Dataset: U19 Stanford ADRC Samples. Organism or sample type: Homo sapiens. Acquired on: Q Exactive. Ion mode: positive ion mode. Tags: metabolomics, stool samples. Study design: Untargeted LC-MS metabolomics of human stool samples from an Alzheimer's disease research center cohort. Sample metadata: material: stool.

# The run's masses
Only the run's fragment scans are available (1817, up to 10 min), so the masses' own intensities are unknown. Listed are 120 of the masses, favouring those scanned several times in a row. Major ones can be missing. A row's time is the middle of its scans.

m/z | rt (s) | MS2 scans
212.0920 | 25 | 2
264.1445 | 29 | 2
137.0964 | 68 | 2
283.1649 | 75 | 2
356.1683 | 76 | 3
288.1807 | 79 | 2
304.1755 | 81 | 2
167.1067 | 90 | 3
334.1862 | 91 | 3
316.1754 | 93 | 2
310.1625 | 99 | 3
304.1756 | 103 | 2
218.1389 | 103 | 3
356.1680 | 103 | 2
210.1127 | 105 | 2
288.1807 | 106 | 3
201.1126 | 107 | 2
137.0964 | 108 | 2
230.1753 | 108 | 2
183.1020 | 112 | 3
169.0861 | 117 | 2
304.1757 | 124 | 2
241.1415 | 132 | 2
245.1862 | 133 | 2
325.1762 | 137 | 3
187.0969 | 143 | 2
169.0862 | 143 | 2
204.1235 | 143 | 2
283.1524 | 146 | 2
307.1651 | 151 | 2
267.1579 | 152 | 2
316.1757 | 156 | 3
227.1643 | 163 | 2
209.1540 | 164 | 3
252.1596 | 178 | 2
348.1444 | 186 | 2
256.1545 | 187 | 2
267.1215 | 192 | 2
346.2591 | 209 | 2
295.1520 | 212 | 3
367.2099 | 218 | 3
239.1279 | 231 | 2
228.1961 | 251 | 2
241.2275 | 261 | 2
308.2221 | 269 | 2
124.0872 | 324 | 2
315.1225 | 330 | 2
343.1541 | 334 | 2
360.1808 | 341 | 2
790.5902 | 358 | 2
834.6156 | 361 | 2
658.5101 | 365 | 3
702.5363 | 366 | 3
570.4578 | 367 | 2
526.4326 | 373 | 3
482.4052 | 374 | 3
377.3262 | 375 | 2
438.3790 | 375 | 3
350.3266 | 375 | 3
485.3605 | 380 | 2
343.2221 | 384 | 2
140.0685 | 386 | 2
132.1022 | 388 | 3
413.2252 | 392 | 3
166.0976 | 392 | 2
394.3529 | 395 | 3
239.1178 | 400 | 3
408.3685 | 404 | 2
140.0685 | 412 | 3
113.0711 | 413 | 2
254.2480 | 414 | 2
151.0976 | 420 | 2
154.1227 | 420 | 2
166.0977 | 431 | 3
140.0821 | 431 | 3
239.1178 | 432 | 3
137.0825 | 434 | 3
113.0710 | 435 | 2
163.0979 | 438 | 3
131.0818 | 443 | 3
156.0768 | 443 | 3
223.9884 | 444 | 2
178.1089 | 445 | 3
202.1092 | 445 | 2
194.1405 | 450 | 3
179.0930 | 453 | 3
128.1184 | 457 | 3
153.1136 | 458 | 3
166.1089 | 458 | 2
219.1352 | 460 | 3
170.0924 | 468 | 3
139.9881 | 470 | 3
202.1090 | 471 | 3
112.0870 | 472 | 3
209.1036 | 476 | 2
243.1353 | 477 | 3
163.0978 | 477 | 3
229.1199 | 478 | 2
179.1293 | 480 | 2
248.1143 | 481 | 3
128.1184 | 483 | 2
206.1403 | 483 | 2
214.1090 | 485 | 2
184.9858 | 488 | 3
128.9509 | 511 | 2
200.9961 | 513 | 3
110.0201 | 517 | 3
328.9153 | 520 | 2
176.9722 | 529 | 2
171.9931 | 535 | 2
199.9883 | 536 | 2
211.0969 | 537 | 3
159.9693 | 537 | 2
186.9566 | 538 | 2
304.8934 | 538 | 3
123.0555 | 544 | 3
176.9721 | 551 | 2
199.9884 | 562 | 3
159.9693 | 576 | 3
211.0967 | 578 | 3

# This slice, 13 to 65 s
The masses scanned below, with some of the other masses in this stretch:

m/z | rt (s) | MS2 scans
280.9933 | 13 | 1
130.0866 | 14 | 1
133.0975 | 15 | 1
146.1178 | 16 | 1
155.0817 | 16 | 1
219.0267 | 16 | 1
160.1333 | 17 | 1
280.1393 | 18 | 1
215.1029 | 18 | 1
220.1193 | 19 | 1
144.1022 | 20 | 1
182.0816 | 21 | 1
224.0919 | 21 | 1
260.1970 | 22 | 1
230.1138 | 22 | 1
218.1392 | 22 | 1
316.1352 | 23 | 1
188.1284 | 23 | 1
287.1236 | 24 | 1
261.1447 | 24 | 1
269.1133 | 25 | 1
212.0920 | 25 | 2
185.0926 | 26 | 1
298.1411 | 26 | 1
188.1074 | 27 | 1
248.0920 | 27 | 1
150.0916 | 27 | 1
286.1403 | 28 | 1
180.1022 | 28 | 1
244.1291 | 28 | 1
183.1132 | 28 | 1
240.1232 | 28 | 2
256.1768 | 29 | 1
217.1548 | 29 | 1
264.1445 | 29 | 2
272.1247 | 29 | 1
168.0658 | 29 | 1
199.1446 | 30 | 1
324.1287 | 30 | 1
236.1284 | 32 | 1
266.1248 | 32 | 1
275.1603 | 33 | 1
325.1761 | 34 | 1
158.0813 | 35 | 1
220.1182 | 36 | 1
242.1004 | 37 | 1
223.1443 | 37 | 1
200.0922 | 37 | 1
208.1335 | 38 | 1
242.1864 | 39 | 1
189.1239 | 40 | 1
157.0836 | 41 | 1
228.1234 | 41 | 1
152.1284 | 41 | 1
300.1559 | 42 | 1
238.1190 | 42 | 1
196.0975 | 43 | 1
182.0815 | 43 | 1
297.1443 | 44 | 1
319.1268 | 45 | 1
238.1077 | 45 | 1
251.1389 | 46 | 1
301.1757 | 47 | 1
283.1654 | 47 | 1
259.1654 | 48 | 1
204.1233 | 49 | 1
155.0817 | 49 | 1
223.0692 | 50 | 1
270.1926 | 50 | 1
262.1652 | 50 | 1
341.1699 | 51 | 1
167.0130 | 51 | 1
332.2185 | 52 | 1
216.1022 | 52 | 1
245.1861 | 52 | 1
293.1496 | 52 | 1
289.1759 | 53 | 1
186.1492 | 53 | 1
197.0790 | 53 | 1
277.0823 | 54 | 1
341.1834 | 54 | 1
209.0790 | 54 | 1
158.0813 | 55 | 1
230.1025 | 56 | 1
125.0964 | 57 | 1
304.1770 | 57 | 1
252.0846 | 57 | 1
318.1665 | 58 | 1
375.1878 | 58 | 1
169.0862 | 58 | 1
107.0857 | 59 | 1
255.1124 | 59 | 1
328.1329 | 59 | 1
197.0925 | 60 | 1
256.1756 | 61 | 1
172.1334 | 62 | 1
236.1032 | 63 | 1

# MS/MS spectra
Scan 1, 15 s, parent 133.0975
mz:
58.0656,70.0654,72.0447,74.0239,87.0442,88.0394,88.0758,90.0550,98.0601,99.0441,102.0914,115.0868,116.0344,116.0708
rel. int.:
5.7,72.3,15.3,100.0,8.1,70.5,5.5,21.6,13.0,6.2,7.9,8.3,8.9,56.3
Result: Composition C5H13N2O2+; not identified further. Confidence 1.00. Class: Carboxylic acids and derivatives.
Fragment ions: m/z 58.0656 C3H8N+ (C2H5NO2 lost); m/z 70.0654 C4H8N+ (CH5NO2 lost); m/z 72.0447 C3H6NO+ (C2H7NO lost); m/z 74.0239 C2H4NO2+ (C3H9N lost); m/z 87.0442 C4H7O2+ (CH6N2 lost); m/z 88.0394 C3H6NO2+ (C2H7N lost); m/z 88.0758 C4H10NO+ (CH3NO lost); m/z 90.0550 C3H8NO2+ (C2H5N lost); m/z 98.0601 C5H8NO+ (H2O + NH3 lost); m/z 115.0868 C5H11N2O+ (H2O lost); m/z 116.0708 C5H10NO2+ (NH3 lost)

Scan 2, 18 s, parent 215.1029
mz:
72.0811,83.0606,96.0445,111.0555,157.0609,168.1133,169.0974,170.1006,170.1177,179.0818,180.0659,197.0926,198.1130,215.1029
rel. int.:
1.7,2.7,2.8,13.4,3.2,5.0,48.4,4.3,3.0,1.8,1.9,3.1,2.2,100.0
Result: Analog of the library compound (CC(O)CNC(Cc1cnc[nH]1)C(=O)O); mass difference +0.9840, +O -HN. So [M+H]+ of C9H14N2O4. The link is tentative.
Fragment ions: m/z 83.0606 C4H7N2+; m/z 96.0445 C5H6NO+; m/z 111.0555 C5H7N2O+; m/z 169.0974 C8H13N2O2+ (CH2O2 lost); m/z 197.0926 C9H13N2O3+ (H2O lost); m/z 215.1029 C9H15N2O4+ (precursor)

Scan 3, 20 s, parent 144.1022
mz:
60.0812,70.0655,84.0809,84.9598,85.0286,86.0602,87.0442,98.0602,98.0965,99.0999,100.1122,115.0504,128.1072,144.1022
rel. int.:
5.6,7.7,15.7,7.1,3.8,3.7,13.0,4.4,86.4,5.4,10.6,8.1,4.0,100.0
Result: Composition C7H14NO2+; not identified further. Confidence 1.00.
Fragment ions: m/z 60.0812 C3H10N+ (C4H4O2 lost); m/z 70.0655 C4H8N+ (C3H6O2 lost); m/z 84.0809 C5H10N+ (C2H4O2 lost); m/z 85.0286 C4H5O2+ (C3H9N lost); m/z 86.0602 C4H8NO+ (C3H6O lost); m/z 87.0442 C4H7O2+ (C3H7N lost); m/z 98.0602 C5H8NO+ (C2H6O lost); m/z 98.0965 C6H12N+ (CH2O2 lost); m/z 100.1122 C6H14N+ (CO2 lost); m/z 144.1022 C7H14NO2+ (precursor)

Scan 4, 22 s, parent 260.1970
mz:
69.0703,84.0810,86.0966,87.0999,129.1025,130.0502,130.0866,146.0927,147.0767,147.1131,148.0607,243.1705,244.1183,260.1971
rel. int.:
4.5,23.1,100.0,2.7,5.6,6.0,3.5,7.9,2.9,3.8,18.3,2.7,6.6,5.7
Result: Ion C12H26N3O3+, likely [M+H]+ of C12H25N3O3; structure open. Confidence 0.97. Class: Carboxylic acids and derivatives.
Fragment ions: m/z 69.0703 C5H9+; m/z 84.0810 C5H10N+; m/z 86.0966 C5H12N+; m/z 129.1025 C6H13N2O+; m/z 130.0502 C5H8NO3+; m/z 146.0927 C5H12N3O2+; m/z 260.1971 C12H26N3O3+ (precursor)
Candidates for C12H25N3O3 [M+H]+, with the chance of each: isoleucyl-lysine, CCC(C)C(N)C(=O)NC(CCCCN)C(=O)O: 0.17; leucyllysine, CC(C)CC(N)C(=O)NC(CCCCN)C(=O)O: 0.10; H-Lys-Leu-OH, CC(C)CC(NC(=O)C(N)CCCCN)C(=O)O: 0.04; Lysyl-Isoleucine, CCC(C)C(NC(=O)C(N)CCCCN)C(=O)O: 0.04; other: 0.65

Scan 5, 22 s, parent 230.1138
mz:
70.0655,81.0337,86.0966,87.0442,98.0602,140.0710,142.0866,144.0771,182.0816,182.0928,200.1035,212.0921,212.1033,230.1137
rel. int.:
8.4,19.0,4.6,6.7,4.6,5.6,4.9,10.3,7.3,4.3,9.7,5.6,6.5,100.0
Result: Composition C9H16N3O4+; not identified further. Confidence 0.93.
Fragment ions: m/z 70.0655 C4H8N+; m/z 81.0337 C5H5O+; m/z 86.0966 C5H12N+; m/z 87.0442 C4H7O2+; m/z 98.0602 C5H8NO+; m/z 140.0710 C7H10NO2+ (C2H6N2O2 lost); m/z 142.0866 C7H12NO2+ (C2H4N2O2 lost); m/z 144.0771 C5H10N3O2+ (C4H6O2 lost); m/z 182.0928 C8H12N3O2+ (CH4O2 lost); m/z 200.1035 C8H14N3O3+ (CH2O lost); m/z 212.1033 C9H14N3O3+ (H2O lost); m/z 230.1137 C9H16N3O4+ (precursor)

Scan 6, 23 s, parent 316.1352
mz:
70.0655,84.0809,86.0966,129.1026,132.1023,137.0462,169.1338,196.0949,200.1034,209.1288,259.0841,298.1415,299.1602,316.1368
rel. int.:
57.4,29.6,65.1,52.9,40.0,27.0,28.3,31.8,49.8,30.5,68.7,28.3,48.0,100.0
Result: Low-mass fragments fit 137.0462 C5H5N4O+, 132.1023 C6H14NO2+, 86.0966 C5H12N+, 84.0809 C5H10N+, 70.0655 C4H8N+. No confident formula. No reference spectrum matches.

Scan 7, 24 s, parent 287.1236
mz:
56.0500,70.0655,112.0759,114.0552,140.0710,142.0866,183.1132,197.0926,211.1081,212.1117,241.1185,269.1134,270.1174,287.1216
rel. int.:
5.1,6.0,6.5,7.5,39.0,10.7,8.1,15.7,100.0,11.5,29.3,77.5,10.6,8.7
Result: Ion C12H19N2O6+, likely [M+H]+ of C12H18N2O6; structure open. Confidence 0.81.
Fragment ions: m/z 56.0500 C3H6N+; m/z 70.0655 C4H8N+; m/z 112.0759 C6H10NO+; m/z 114.0552 C5H8NO2+; m/z 140.0710 C7H10NO2+; m/z 142.0866 C7H12NO2+; m/z 183.1132 C9H15N2O2+; m/z 197.0926 C9H13N2O3+ (C3H6O3 lost); m/z 211.1081 C10H15N2O3+ (C2H4O3 lost); m/z 241.1185 C11H17N2O4+ (CH2O2 lost); m/z 269.1134 C12H17N2O5+ (H2O lost); m/z 287.1216 C12H19N2O6+ (precursor)

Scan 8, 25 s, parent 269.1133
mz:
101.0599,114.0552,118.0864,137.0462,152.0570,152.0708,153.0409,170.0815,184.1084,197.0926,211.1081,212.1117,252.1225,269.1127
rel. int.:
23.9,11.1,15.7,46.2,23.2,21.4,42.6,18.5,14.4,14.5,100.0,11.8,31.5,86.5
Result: [M+H]+ of C12H16N2O5; probably Ser-Tyr, NC(CO)C(=O)NC(Cc1ccc(O)cc1)C(=O)O or a near isomer. Confidence 0.82. Class: Carboxylic acids and derivatives.
Fragment ions: m/z 101.0599 C5H9O2+; m/z 114.0552 C5H8NO2+; m/z 118.0864 C5H12NO2+; m/z 152.0708 C8H10NO2+; m/z 170.0815 C8H12NO3+ (C4H5NO2 lost); m/z 197.0926 C9H13N2O3+ (C3H4O2 lost); m/z 211.1081 C10H15N2O3+ (C2H2O2 lost); m/z 269.1127 C12H17N2O5+ (precursor)
Candidates for C12H16N2O5 [M+H]+, with the chance of each: Ser-Tyr, NC(CO)C(=O)NC(Cc1ccc(O)cc1)C(=O)O: 0.34; other: 0.66

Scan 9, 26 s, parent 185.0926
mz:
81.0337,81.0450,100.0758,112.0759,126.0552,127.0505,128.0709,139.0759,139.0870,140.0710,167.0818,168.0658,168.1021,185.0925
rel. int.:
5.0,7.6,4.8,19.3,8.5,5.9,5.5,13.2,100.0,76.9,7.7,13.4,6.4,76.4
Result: Composition C8H13N2O3+; not identified further. Confidence 0.99.
Fragment ions: m/z 81.0337 C5H5O+; m/z 81.0450 C4H5N2+; m/z 100.0758 C5H10NO+ (C3H3NO2 lost); m/z 112.0759 C6H10NO+ (C2H3NO2 lost); m/z 126.0552 C6H8NO2+ (C2H5NO lost); m/z 127.0505 C5H7N2O2+ (C3H6O lost); m/z 128.0709 C6H10NO2+ (C2H3NO lost); m/z 139.0870 C7H11N2O+ (CH2O2 lost); m/z 140.0710 C7H10NO2+ (CH3NO lost); m/z 167.0818 C8H11N2O2+ (H2O lost); m/z 168.0658 C8H10NO3+ (NH3 lost); m/z 185.0925 C8H13N2O3+ (precursor)

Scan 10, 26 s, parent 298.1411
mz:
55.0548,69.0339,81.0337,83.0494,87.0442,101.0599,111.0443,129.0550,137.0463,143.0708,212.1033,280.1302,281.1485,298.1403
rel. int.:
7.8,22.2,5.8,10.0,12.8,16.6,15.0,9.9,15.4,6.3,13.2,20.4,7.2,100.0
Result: Ion C13H20N3O5+, likely [M+H]+ of C13H19N3O5; structure open. Confidence 0.71.
Fragment ions: m/z 55.0548 C4H7+; m/z 69.0339 C4H5O+; m/z 81.0337 C5H5O+; m/z 83.0494 C5H7O+; m/z 87.0442 C4H7O2+; m/z 101.0599 C5H9O2+; m/z 111.0443 C6H7O2+; m/z 129.0550 C6H9O3+; m/z 143.0708 C7H11O3+; m/z 212.1033 C9H14N3O3+ (C4H6O2 lost); m/z 280.1302 C13H18N3O4+ (H2O lost); m/z 298.1403 C13H20N3O5+ (precursor)

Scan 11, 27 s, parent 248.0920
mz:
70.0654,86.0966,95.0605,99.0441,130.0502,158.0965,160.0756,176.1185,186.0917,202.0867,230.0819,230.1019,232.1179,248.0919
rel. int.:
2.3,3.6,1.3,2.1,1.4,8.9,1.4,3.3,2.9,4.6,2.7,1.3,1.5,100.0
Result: Composition C13H14NO4+; not identified further. Confidence 0.98.
Fragment ions: m/z 70.0654 C4H8N+; m/z 99.0441 C5H7O2+; m/z 130.0502 C5H8NO3+; m/z 158.0965 C11H12N+ (C2H2O4 lost); m/z 160.0756 C10H10NO+ (C3H4O3 lost); m/z 186.0917 C12H12NO+ (CH2O3 lost); m/z 202.0867 C12H12NO2+ (CH2O2 lost); m/z 230.0819 C13H12NO3+ (H2O lost); m/z 248.0919 C13H14NO4+ (precursor)

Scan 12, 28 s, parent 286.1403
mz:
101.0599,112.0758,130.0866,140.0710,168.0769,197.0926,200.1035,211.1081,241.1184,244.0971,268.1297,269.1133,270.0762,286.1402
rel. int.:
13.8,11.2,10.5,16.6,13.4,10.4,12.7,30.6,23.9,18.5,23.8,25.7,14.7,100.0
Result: Comes out with scan 8, and together they fit one molecule, C12H16N2O5, as [M+H]+ there and [M+NH4]+ here. That would make the ion C12H20N3O5+.
Fragment ions: m/z 101.0599 C5H9O2+; m/z 112.0758 C6H10NO+; m/z 130.0866 C6H12NO2+; m/z 140.0710 C7H10NO2+; m/z 168.0769 C7H10N3O2+; m/z 197.0926 C9H13N2O3+ (C3H7NO2 lost); m/z 200.1035 C8H14N3O3+ (C4H6O2 lost); m/z 211.1081 C10H15N2O3+ (C2H5NO2 lost); m/z 241.1184 C11H17N2O4+ (CH3NO lost); m/z 268.1297 C12H18N3O4+ (H2O lost); m/z 269.1133 C12H17N2O5+ (NH3 lost); m/z 286.1402 C12H20N3O5+ (precursor)

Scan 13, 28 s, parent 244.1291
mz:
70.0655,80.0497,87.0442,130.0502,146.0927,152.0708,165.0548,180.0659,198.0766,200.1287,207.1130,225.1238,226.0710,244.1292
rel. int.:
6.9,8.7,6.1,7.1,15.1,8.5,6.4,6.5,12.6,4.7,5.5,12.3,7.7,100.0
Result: Composition C10H18N3O4+; not identified further. Confidence 0.93.
Fragment ions: m/z 70.0655 C4H8N+; m/z 80.0497 C5H6N+; m/z 87.0442 C4H7O2+; m/z 130.0502 C5H8NO3+; m/z 146.0927 C5H12N3O2+ (C5H6O2 lost); m/z 152.0708 C8H10NO2+ (C2H8N2O2 lost); m/z 165.0548 C9H9O3+; m/z 180.0659 C9H10NO3+; m/z 198.0766 C9H12NO4+ (CH6N2 lost); m/z 244.1292 C10H18N3O4+ (precursor)

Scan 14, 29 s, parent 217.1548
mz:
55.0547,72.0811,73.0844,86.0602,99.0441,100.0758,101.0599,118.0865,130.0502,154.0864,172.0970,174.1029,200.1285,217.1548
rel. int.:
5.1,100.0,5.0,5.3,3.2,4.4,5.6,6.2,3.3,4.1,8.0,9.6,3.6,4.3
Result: Ion C10H21N2O3+, likely [M+H]+ of C10H20N2O3; structure open. Confidence 0.99. Class: Carboxylic acids and derivatives.
Fragment ions: m/z 55.0547 C4H7+; m/z 72.0811 C4H10N+; m/z 86.0602 C4H8NO+; m/z 100.0758 C5H10NO+; m/z 101.0599 C5H9O2+; m/z 118.0865 C5H12NO2+ (C5H9NO lost); m/z 154.0864 C8H12NO2+; m/z 172.0970 C8H14NO3+ (C2H7N lost); m/z 217.1548 C10H21N2O3+ (precursor)

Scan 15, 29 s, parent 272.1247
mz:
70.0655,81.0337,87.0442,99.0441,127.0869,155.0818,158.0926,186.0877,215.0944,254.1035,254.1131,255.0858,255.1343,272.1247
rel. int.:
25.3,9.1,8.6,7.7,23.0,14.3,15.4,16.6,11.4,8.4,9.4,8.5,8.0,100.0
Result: Ion C11H18N3O5+, likely [M+H]+ of C11H17N3O5; structure open. Confidence 0.84.
Fragment ions: m/z 70.0655 C4H8N+; m/z 81.0337 C5H5O+; m/z 87.0442 C4H7O2+; m/z 99.0441 C5H7O2+; m/z 127.0869 C6H11N2O+; m/z 155.0818 C7H11N2O2+; m/z 158.0926 C6H12N3O2+; m/z 186.0877 C7H12N3O3+ (C4H6O2 lost); m/z 254.1131 C11H16N3O4+ (H2O lost); m/z 272.1247 C11H18N3O5+ (precursor)

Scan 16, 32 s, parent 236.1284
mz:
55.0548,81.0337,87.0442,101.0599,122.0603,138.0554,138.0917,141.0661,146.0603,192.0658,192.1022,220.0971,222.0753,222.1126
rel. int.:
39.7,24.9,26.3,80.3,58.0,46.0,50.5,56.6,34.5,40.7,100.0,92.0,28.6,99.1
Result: Composition C13H18NO3+; not identified further. Confidence 0.99.
Fragment ions: m/z 55.0548 C4H7+; m/z 81.0337 C5H5O+; m/z 87.0442 C4H7O2+; m/z 101.0599 C5H9O2+; m/z 122.0603 C7H8NO+; m/z 138.0554 C7H8NO2+ (C6H10O lost); m/z 138.0917 C8H12NO+ (C5H6O2 lost); m/z 146.0603 C9H8NO+ (C4H10O2 lost); m/z 192.0658 C10H10NO3+ (C3H8 lost); m/z 192.1022 C11H14NO2+ (C2H4O lost); m/z 220.0971 C12H14NO3+ (CH4 lost); m/z 222.1126 C12H16NO3+ (CH2 lost)

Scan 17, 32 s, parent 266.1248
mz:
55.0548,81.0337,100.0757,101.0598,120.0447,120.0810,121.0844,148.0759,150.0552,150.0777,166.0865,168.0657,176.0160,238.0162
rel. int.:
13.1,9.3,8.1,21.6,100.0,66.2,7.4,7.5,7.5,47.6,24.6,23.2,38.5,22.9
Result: Ion C11H16N5O3+, likely [M+H]+ of C11H15N5O3; structure open. Confidence 0.92.
Fragment ions: m/z 55.0548 C4H7+; m/z 81.0337 C5H5O+; m/z 100.0757 C5H10NO+; m/z 101.0598 C5H9O2+; m/z 120.0447 C7H6NO+; m/z 120.0810 C8H10N+; m/z 148.0759 C9H10NO+; m/z 150.0552 C8H8NO2+; m/z 150.0777 C6H8N5+; m/z 166.0865 C9H12NO2+; m/z 168.0657 C8H10NO3+ (C3H6N4 lost)
Candidates for C11H15N5O3 [M+H]+, with the chance of each: N6-Methyl-deoxyadenosine, CNc1ncnc2c1ncn2C1CC(O)C(CO)O1: 0.13; other: 0.87

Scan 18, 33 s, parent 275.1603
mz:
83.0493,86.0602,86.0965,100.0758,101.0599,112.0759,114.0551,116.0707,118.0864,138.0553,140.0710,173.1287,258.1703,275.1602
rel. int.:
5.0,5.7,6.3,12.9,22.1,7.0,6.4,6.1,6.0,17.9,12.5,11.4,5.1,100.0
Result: Composition C12H23N2O5+; not identified further. Confidence 0.99.
Fragment ions: m/z 83.0493 C5H7O+; m/z 86.0602 C4H8NO+; m/z 86.0965 C5H12N+; m/z 100.0758 C5H10NO+; m/z 101.0599 C5H9O2+; m/z 112.0759 C6H10NO+; m/z 114.0551 C5H8NO2+; m/z 116.0707 C5H10NO2+; m/z 118.0864 C5H12NO2+; m/z 138.0553 C7H8NO2+; m/z 140.0710 C7H10NO2+; m/z 173.1287 C8H17N2O2+; m/z 275.1602 C12H23N2O5+ (precursor)

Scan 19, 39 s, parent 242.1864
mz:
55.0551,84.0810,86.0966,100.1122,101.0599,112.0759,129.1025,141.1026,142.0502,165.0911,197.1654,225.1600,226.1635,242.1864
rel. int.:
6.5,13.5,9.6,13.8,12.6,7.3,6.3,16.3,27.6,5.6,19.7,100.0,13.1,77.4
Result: Ion C12H24N3O2+, likely [M+H]+ of C12H23N3O2; structure open. Confidence 0.70.
Fragment ions: m/z 55.0551 C4H7+; m/z 84.0810 C5H10N+; m/z 86.0966 C5H12N+; m/z 100.1122 C6H14N+; m/z 101.0599 C5H9O2+; m/z 112.0759 C6H10NO+; m/z 129.1025 C6H13N2O+; m/z 141.1026 C7H13N2O+; m/z 197.1654 C11H21N2O+ (CH3NO lost); m/z 225.1600 C12H21N2O2+ (NH3 lost); m/z 242.1864 C12H24N3O2+ (precursor)
Candidates for C12H23N3O2 [M+H]+, with the chance of each: 3-(4-aminobutyl)-6-(2-methylpropyl)piperazine-2,5-dione, CC(C)CC1NC(=O)C(CCCCN)NC1=O: 0.40; 3-(4-aminobutyl)-6-[(2S)-butan-2-yl]piperazine-2,5-dione, CCC(C)C1NC(=O)C(CCCCN)NC1=O (in silico): 0.10; other: 0.50

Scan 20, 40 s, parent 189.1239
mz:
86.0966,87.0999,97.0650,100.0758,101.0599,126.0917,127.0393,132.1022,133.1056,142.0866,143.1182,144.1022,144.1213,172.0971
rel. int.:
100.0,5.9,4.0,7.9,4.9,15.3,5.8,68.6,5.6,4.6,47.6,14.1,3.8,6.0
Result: Formula C8H16N2O3, ion [M+H]+. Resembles Gly-Leu (CC(C)CC(NC(=O)CN)C(=O)O) but not peak for peak; possibly an isomer.
Fragment ions: m/z 86.0966 C5H12N+; m/z 132.1022 C6H14NO2+ (C2H3NO lost); m/z 143.1182 C7H15N2O+ (CH2O2 lost)

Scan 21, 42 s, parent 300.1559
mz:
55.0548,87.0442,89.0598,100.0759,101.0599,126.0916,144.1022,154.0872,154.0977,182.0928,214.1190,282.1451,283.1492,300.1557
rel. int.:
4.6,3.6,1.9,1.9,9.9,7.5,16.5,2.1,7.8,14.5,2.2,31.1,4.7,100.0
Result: Best ion formula, uncertain: C13H22N3O5+. Confidence 0.75.
Fragment ions: m/z 55.0548 C4H7+; m/z 87.0442 C4H7O2+; m/z 89.0598 C4H9O2+; m/z 100.0759 C5H10NO+; m/z 101.0599 C5H9O2+; m/z 126.0916 C7H12NO+; m/z 144.1022 C7H14NO2+; m/z 154.0872 C8H12NO2+; m/z 154.0977 C7H12N3O+; m/z 182.0928 C8H12N3O2+; m/z 214.1190 C9H16N3O3+ (C4H6O2 lost); m/z 282.1451 C13H20N3O4+ (H2O lost); m/z 300.1557 C13H22N3O5+ (precursor)

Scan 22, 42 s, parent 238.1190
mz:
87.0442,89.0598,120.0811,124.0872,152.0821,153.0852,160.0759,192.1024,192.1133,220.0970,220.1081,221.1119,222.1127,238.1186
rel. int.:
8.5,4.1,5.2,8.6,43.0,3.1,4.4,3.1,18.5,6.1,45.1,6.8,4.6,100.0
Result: Composition C11H16N3O3+; not identified further. Confidence 0.94.
Fragment ions: m/z 87.0442 C4H7O2+; m/z 120.0811 C8H10N+; m/z 124.0872 C6H10N3+; m/z 152.0821 C7H10N3O+ (C4H6O2 lost); m/z 160.0759 C10H10NO+ (CH6N2O2 lost); m/z 192.1133 C10H14N3O+ (CH2O2 lost); m/z 220.1081 C11H14N3O2+ (H2O lost); m/z 238.1186 C11H16N3O3+ (precursor)

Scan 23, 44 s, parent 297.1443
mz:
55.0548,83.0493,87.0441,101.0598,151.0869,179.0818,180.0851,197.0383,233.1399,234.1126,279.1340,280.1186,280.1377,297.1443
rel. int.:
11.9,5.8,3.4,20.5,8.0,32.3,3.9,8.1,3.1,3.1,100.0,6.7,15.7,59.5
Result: Best formula C14H20N2O5 as [M+H]+; not identified further.
Fragment ions: m/z 55.0548 C4H7+; m/z 83.0493 C5H7O+; m/z 101.0598 C5H9O2+; m/z 151.0869 C8H11N2O+; m/z 179.0818 C9H11N2O2+; m/z 279.1340 C14H19N2O4+ (H2O lost); m/z 280.1186 C14H18NO5+ (NH3 lost); m/z 297.1443 C14H21N2O5+ (precursor)

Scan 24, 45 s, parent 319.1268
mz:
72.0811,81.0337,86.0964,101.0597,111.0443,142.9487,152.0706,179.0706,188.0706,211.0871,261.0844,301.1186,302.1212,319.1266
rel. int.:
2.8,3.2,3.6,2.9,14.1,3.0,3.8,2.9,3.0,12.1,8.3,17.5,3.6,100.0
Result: Elutes with scan 23, and the two masses fit one molecule, C14H20N2O5, as [M+H]+ there and [M+Na]+ here. So this ion is probably C14H20N2NaO5+.
Fragment ions: m/z 72.0811 C4H10N+; m/z 81.0337 C5H5O+; m/z 86.0964 C5H12N+; m/z 101.0597 C5H9O2+; m/z 111.0443 C6H7O2+; m/z 152.0706 C8H10NO2+; m/z 179.0706 C10H11O3+; m/z 188.0706 C11H10NO2+; m/z 211.0871 C13H11N2O+; m/z 261.0844 C11H14N2NaO4+ (C3H6O lost); m/z 319.1266 C14H20N2NaO5+ (precursor)

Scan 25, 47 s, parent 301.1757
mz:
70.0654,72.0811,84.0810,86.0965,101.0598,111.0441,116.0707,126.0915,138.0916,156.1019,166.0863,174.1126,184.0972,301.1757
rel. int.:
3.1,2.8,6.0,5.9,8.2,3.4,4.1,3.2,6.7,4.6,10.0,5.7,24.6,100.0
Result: Composition C14H25N2O5+; not identified further. Confidence 0.93.
Fragment ions: m/z 70.0654 C4H8N+; m/z 72.0811 C4H10N+; m/z 84.0810 C5H10N+; m/z 86.0965 C5H12N+; m/z 101.0598 C5H9O2+; m/z 111.0441 C6H7O2+; m/z 116.0707 C5H10NO2+; m/z 126.0915 C7H12NO+; m/z 138.0916 C8H12NO+; m/z 156.1019 C8H14NO2+; m/z 166.0863 C9H12NO2+; m/z 174.1126 C8H16NO3+; m/z 184.0972 C9H14NO3+; m/z 301.1757 C14H25N2O5+ (precursor)

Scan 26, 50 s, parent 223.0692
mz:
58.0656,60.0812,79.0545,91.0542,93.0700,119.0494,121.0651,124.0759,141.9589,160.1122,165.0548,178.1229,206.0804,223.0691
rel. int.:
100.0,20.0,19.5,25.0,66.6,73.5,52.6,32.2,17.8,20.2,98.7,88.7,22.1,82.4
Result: Composition C8H12N2NaO4+; not identified further. Another ion of the same compound would help confirm this. Confidence 0.92.
Fragment ions: m/z 58.0656 C3H8N+; m/z 60.0812 C3H10N+; m/z 79.0545 C6H7+; m/z 91.0542 C7H7+; m/z 93.0700 C7H9+; m/z 119.0494 C8H7O+; m/z 121.0651 C8H9O+; m/z 124.0759 C7H10NO+ (CH2NNaO3 lost); m/z 223.0691 C8H12N2NaO4+ (precursor)

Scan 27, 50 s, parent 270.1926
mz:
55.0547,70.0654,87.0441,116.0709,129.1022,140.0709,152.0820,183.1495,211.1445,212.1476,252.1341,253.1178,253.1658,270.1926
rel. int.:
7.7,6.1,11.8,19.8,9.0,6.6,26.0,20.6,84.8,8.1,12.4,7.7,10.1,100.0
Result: Best ion formula, uncertain: C12H24N5O2+. Confidence 0.81.
Fragment ions: m/z 55.0547 C4H7+; m/z 70.0654 C4H8N+; m/z 87.0441 C4H7O2+; m/z 116.0709 C5H10NO2+; m/z 129.1022 C6H13N2O+; m/z 140.0709 C7H10NO2+; m/z 152.0820 C7H10N3O+; m/z 183.1495 C10H19N2O+ (C2H5N3O lost); m/z 211.1445 C11H19N2O2+ (CH5N3 lost); m/z 253.1658 C12H21N4O2+ (NH3 lost); m/z 270.1926 C12H24N5O2+ (precursor)
Candidates for C12H23N5O2 [M+H]+, with the chance of each: cyclo(L-Leu-Arg), CC(C)CC1NC(=O)C(CCCNC(=N)N)NC1=O: 0.38; CCC(C)C1NC(=O)C(CCCNC(=N)N)NC1=O (in silico): 0.04; other: 0.58

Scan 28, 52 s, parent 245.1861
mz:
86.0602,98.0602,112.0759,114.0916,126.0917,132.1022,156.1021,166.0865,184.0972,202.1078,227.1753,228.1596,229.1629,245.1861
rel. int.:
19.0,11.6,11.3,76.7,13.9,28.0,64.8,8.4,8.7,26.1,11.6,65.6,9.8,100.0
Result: Ion C12H25N2O3+, likely [M+H]+ of C12H24N2O3; structure open. Confidence 0.91.
Fragment ions: m/z 86.0602 C4H8NO+; m/z 98.0602 C5H8NO+; m/z 112.0759 C6H10NO+; m/z 114.0916 C6H12NO+; m/z 126.0917 C7H12NO+; m/z 132.1022 C6H14NO2+; m/z 156.1021 C8H14NO2+ (C4H11NO lost); m/z 227.1753 C12H23N2O2+ (H2O lost); m/z 228.1596 C12H22NO3+ (NH3 lost); m/z 245.1861 C12H25N2O3+ (precursor)

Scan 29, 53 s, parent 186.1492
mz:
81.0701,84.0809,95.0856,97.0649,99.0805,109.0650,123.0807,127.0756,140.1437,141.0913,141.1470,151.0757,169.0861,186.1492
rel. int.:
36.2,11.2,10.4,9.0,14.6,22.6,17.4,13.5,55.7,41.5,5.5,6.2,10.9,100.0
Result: Ion C10H20NO2+, likely [M+H]+ of C10H19NO2; structure open. Confidence 0.97.
Fragment ions: m/z 81.0701 C6H9+; m/z 84.0809 C5H10N+; m/z 95.0856 C7H11+ (C3H9NO2 lost); m/z 97.0649 C6H9O+ (C4H11NO lost); m/z 99.0805 C6H11O+ (C4H9NO lost); m/z 109.0650 C7H9O+; m/z 123.0807 C8H11O+; m/z 127.0756 C7H11O2+ (C3H9N lost); m/z 140.1437 C9H18N+ (CH2O2 lost); m/z 141.0913 C8H13O2+ (C2H7N lost); m/z 186.1492 C10H20NO2+ (precursor)

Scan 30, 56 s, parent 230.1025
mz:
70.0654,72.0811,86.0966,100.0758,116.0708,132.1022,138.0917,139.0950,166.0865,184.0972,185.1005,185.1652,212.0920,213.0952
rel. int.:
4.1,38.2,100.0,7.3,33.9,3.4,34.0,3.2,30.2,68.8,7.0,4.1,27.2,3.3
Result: Composition C10H16NO5+; not identified further. Confidence 1.00. Class: Carboxylic acids and derivatives.
Fragment ions: m/z 70.0654 C4H8N+; m/z 72.0811 C4H10N+; m/z 86.0966 C5H12N+; m/z 100.0758 C5H10NO+; m/z 116.0708 C5H10NO2+; m/z 138.0917 C8H12NO+ (C2H4O4 lost); m/z 166.0865 C9H12NO2+ (CH2O2 + H2O lost); m/z 184.0972 C9H14NO3+ (CH2O2 lost); m/z 212.0920 C10H14NO4+ (H2O lost)

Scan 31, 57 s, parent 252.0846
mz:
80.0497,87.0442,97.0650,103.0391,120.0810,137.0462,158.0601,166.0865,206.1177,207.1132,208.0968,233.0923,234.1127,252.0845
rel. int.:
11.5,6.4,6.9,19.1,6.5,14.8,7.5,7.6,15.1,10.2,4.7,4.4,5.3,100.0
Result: Composition C10H15NNaO5+; not identified further. Confidence 0.98. Class: Carboxylic acids and derivatives. Another ion of the same compound would help confirm this.
Fragment ions: m/z 80.0497 C5H6N+; m/z 87.0442 C4H7O2+; m/z 97.0650 C6H9O+; m/z 103.0391 C4H7O3+; m/z 120.0810 C8H10N+; m/z 158.0601 C10H8NO+; m/z 166.0865 C9H12NO2+ (CH3NaO3 lost); m/z 252.0845 C10H15NNaO5+ (precursor)

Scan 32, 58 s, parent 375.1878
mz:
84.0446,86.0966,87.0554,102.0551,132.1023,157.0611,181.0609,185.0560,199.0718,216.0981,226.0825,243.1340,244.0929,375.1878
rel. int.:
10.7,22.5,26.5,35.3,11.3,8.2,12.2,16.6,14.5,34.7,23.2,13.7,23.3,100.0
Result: Ion C15H27N4O7+, likely [M+H]+ of C15H26N4O7; structure open. Confidence 0.97.
Fragment ions: m/z 84.0446 C4H6NO+; m/z 86.0966 C5H12N+; m/z 87.0554 C3H7N2O+; m/z 102.0551 C4H8NO2+; m/z 132.1023 C6H14NO2+; m/z 157.0611 C6H9N2O3+; m/z 181.0609 C8H9N2O3+; m/z 185.0560 C7H9N2O4+; m/z 199.0718 C8H11N2O4+; m/z 216.0981 C8H14N3O4+; m/z 226.0825 C9H12N3O4+; m/z 243.1340 C11H19N2O4+; m/z 244.0929 C9H14N3O5+; m/z 375.1878 C15H27N4O7+ (precursor)
Candidates for C15H26N4O7 [M+H]+, with the chance of each: Asn-Glu-Ile, CCC(C)C(NC(=O)C(CCC(=O)O)NC(=O)C(N)CC(N)=O)C(=O)O: 0.07; Asn-Glu-Leu, CC(C)CC(NC(=O)C(CCC(=O)O)NC(=O)C(N)CC(N)=O)C(=O)O: 0.06; other: 0.87

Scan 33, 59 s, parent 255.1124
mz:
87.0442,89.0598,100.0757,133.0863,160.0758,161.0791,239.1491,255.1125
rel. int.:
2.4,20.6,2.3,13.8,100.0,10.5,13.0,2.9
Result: Low-mass fragments fit 133.0863 C6H13O3+, 89.0598 C4H9O2+. No confident formula. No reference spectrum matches.

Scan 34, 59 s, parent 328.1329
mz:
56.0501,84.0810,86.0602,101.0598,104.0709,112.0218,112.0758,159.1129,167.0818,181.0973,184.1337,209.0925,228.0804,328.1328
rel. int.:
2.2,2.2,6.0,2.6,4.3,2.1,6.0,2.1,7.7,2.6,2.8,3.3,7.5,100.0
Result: Best ion formula, uncertain: C14H22N3O4S+. Another ion of the same compound would help confirm this. Confidence 0.54.
Fragment ions: m/z 56.0501 C3H6N+; m/z 84.0810 C5H10N+; m/z 86.0602 C4H8NO+; m/z 101.0598 C5H9O2+; m/z 104.0709 C4H10NO2+; m/z 112.0218 C5H6NS+; m/z 112.0758 C6H10NO+; m/z 159.1129 C7H15N2O2+; m/z 167.0818 C8H11N2O2+; m/z 181.0973 C9H13N2O2+; m/z 184.1337 C10H18NO2+; m/z 209.0925 C10H13N2O3+; m/z 228.0804 C9H14N3O2S+; m/z 328.1328 C14H22N3O4S+ (precursor)

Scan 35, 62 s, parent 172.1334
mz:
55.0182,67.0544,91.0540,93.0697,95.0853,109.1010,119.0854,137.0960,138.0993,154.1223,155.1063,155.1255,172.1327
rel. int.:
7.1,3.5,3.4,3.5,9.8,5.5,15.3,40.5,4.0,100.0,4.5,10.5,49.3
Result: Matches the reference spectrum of gabapentin. Formula C9H17NO2, ion [M+H]+, structure NCC1(CC(=O)O)CCCCC1. Class: Organic acids and derivatives > Carboxylic acids and derivatives.
Fragment ions: m/z 55.0182 C3H3O+; m/z 67.0544 C5H7+; m/z 91.0540 C7H7+; m/z 93.0697 C7H9+; m/z 95.0853 C7H11+ (C2H7NO2 lost); m/z 109.1010 C8H13+ (CH5NO2 lost); m/z 119.0854 C9H11+ (2 H2O + NH3 lost); m/z 137.0960 C9H13O+ (H2O + NH3 lost); m/z 154.1223 C9H16NO+ (H2O lost); m/z 155.1063 C9H15O2+ (NH3 lost); m/z 172.1327 C9H18NO2+ (precursor)

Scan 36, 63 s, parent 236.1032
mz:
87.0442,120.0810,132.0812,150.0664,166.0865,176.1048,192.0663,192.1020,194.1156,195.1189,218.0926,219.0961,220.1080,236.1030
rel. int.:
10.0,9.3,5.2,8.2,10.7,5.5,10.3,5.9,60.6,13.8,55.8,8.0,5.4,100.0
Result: Ion C11H14N3O3+, likely [M+H]+ of C11H13N3O3; structure open. Confidence 0.92. Class: Carboxylic acids and derivatives. This scan alone may not settle the call.
Fragment ions: m/z 87.0442 C4H7O2+; m/z 120.0810 C8H10N+; m/z 132.0812 C9H10N+; m/z 150.0664 C7H8N3O+ (C4H6O2 lost); m/z 166.0865 C9H12NO2+ (C2H2N2O lost); m/z 192.0663 C10H10NO3+ (CH4N2 lost); m/z 218.0926 C11H12N3O2+ (H2O lost); m/z 236.1030 C11H14N3O3+ (precursor)
Candidates for C11H13N3O3 [M+H]+, with the chance of each: 4-[(2-oxo-1,3-dihydrobenzimidazol-5-yl)amino]butanoic acid, O=C(O)CCCNc1ccc2[nH]c(=O)[nH]c2c1: 0.44; other: 0.56

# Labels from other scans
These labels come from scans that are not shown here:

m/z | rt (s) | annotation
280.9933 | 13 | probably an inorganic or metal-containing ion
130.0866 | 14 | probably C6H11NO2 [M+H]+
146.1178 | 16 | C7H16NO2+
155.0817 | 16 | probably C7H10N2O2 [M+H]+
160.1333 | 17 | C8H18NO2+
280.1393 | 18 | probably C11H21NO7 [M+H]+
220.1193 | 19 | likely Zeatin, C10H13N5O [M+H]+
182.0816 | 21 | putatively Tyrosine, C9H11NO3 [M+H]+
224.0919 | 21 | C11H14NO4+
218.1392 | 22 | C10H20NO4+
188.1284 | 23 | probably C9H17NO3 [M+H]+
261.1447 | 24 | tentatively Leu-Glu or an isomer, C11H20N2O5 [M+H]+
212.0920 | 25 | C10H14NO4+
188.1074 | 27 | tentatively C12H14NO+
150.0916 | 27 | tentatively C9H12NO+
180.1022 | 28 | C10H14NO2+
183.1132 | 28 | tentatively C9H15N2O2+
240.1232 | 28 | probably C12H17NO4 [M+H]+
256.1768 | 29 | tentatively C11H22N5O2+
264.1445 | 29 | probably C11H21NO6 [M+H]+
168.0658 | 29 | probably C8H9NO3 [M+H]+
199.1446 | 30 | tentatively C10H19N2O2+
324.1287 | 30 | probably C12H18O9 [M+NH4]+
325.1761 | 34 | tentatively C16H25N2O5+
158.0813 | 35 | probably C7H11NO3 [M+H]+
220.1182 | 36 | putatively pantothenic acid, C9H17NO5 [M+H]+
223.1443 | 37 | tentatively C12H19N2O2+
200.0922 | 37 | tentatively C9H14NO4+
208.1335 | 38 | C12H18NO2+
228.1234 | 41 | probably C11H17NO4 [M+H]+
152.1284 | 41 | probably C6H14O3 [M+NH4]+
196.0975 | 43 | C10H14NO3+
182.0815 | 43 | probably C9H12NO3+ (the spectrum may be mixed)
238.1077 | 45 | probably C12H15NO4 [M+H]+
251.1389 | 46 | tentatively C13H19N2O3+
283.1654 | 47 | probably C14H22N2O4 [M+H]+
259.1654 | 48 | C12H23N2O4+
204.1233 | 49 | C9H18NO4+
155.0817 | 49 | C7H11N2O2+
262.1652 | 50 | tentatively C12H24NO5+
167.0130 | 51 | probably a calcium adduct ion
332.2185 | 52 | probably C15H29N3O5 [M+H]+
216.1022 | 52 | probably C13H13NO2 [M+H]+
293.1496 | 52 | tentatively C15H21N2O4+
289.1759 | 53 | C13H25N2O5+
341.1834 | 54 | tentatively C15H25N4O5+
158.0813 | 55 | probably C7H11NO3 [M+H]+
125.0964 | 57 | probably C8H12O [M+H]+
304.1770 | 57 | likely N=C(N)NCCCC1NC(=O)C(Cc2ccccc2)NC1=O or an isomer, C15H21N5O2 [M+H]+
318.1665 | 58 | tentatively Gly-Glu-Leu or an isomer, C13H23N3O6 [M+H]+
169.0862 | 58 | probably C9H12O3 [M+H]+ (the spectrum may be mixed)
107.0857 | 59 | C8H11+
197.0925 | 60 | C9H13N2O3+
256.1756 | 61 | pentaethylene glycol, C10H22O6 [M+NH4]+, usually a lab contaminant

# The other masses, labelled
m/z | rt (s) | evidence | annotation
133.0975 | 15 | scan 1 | C5H13N2O2+
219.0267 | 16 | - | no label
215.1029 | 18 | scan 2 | probably C9H14N2O4 [M+H]+
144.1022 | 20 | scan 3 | C7H14NO2+
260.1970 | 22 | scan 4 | probably C12H25N3O3 [M+H]+
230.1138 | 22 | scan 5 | C9H16N3O4+
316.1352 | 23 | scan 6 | no label
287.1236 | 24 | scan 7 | probably C12H18N2O6 [M+H]+
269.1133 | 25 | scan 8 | likely Ser-Tyr or an isomer, C12H16N2O5 [M+H]+
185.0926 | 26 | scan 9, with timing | probably [M+NH4]+ of the molecule that gives 168.0658 (C8H9NO3)
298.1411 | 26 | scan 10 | probably C13H19N3O5 [M+H]+
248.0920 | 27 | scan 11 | C13H14NO4+
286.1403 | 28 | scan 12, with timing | probably [M+NH4]+ of the molecule that gives 269.1133 (likely Ser-Tyr or an isomer)
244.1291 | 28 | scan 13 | C10H18N3O4+
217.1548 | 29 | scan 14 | probably C10H20N2O3 [M+H]+
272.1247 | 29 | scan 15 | probably C11H17N3O5 [M+H]+
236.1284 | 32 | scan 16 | C13H18NO3+
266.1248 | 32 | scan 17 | probably C11H15N5O3 [M+H]+
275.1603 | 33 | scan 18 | C12H23N2O5+
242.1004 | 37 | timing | probably [M+Na]+ of the molecule that gives 220.1182 (putatively pantothenic acid)
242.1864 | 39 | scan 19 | probably C12H23N3O2 [M+H]+
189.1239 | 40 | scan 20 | tentatively Gly-Leu or an isomer, C8H16N2O3 [M+H]+
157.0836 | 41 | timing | probably [M+Na]+ of the molecule that gives 152.1284 (C6H14O3)
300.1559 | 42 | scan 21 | tentatively C13H22N3O5+
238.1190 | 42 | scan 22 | C11H16N3O3+
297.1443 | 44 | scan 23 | probably C14H20N2O5 [M+H]+
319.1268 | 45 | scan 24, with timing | probably [M+Na]+ of the molecule that gives 297.1443 (C14H20N2O5)
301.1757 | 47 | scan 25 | C14H25N2O5+
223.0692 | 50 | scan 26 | probably C8H12N2NaO4+
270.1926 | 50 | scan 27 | tentatively C12H24N5O2+
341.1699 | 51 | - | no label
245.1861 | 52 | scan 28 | probably C12H24N2O3 [M+H]+
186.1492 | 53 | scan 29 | probably C10H19NO2 [M+H]+
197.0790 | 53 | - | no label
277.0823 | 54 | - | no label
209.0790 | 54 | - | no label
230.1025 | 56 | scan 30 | C10H16NO5+
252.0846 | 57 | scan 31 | probably C10H15NNaO5+
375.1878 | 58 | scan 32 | probably C15H26N4O7 [M+H]+
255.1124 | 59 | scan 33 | no label
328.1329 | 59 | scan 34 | tentatively C14H22N3O4S+
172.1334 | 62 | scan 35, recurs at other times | putatively gabapentin, C9H17NO2 [M+H]+ (perhaps background, or a peak's tail)
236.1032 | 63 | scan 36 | probably C11H13N3O3 [M+H]+

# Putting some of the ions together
- At 25 s, 2 masses probably come from one molecule, likely Ser-Tyr or an isomer (C12H16N2O5): 269.1133 [M+H]+ and 286.1403 [M+NH4]+.
- At 29 s, 2 masses probably come from one molecule, C8H9NO3: 168.0658 [M+H]+ and 185.0926 [M+NH4]+.
- At 36 s, 2 masses probably come from one molecule, putatively pantothenic acid (C9H17NO5): 220.1182 [M+H]+ and 242.1004 [M+Na]+.
- At 41 s, 2 masses probably come from one molecule, C6H14O3: 152.1284 [M+NH4]+ and 157.0836 [M+Na]+.
- At 44 s, 2 masses probably come from one molecule, C14H20N2O5: 297.1443 [M+H]+ and 319.1268 [M+Na]+.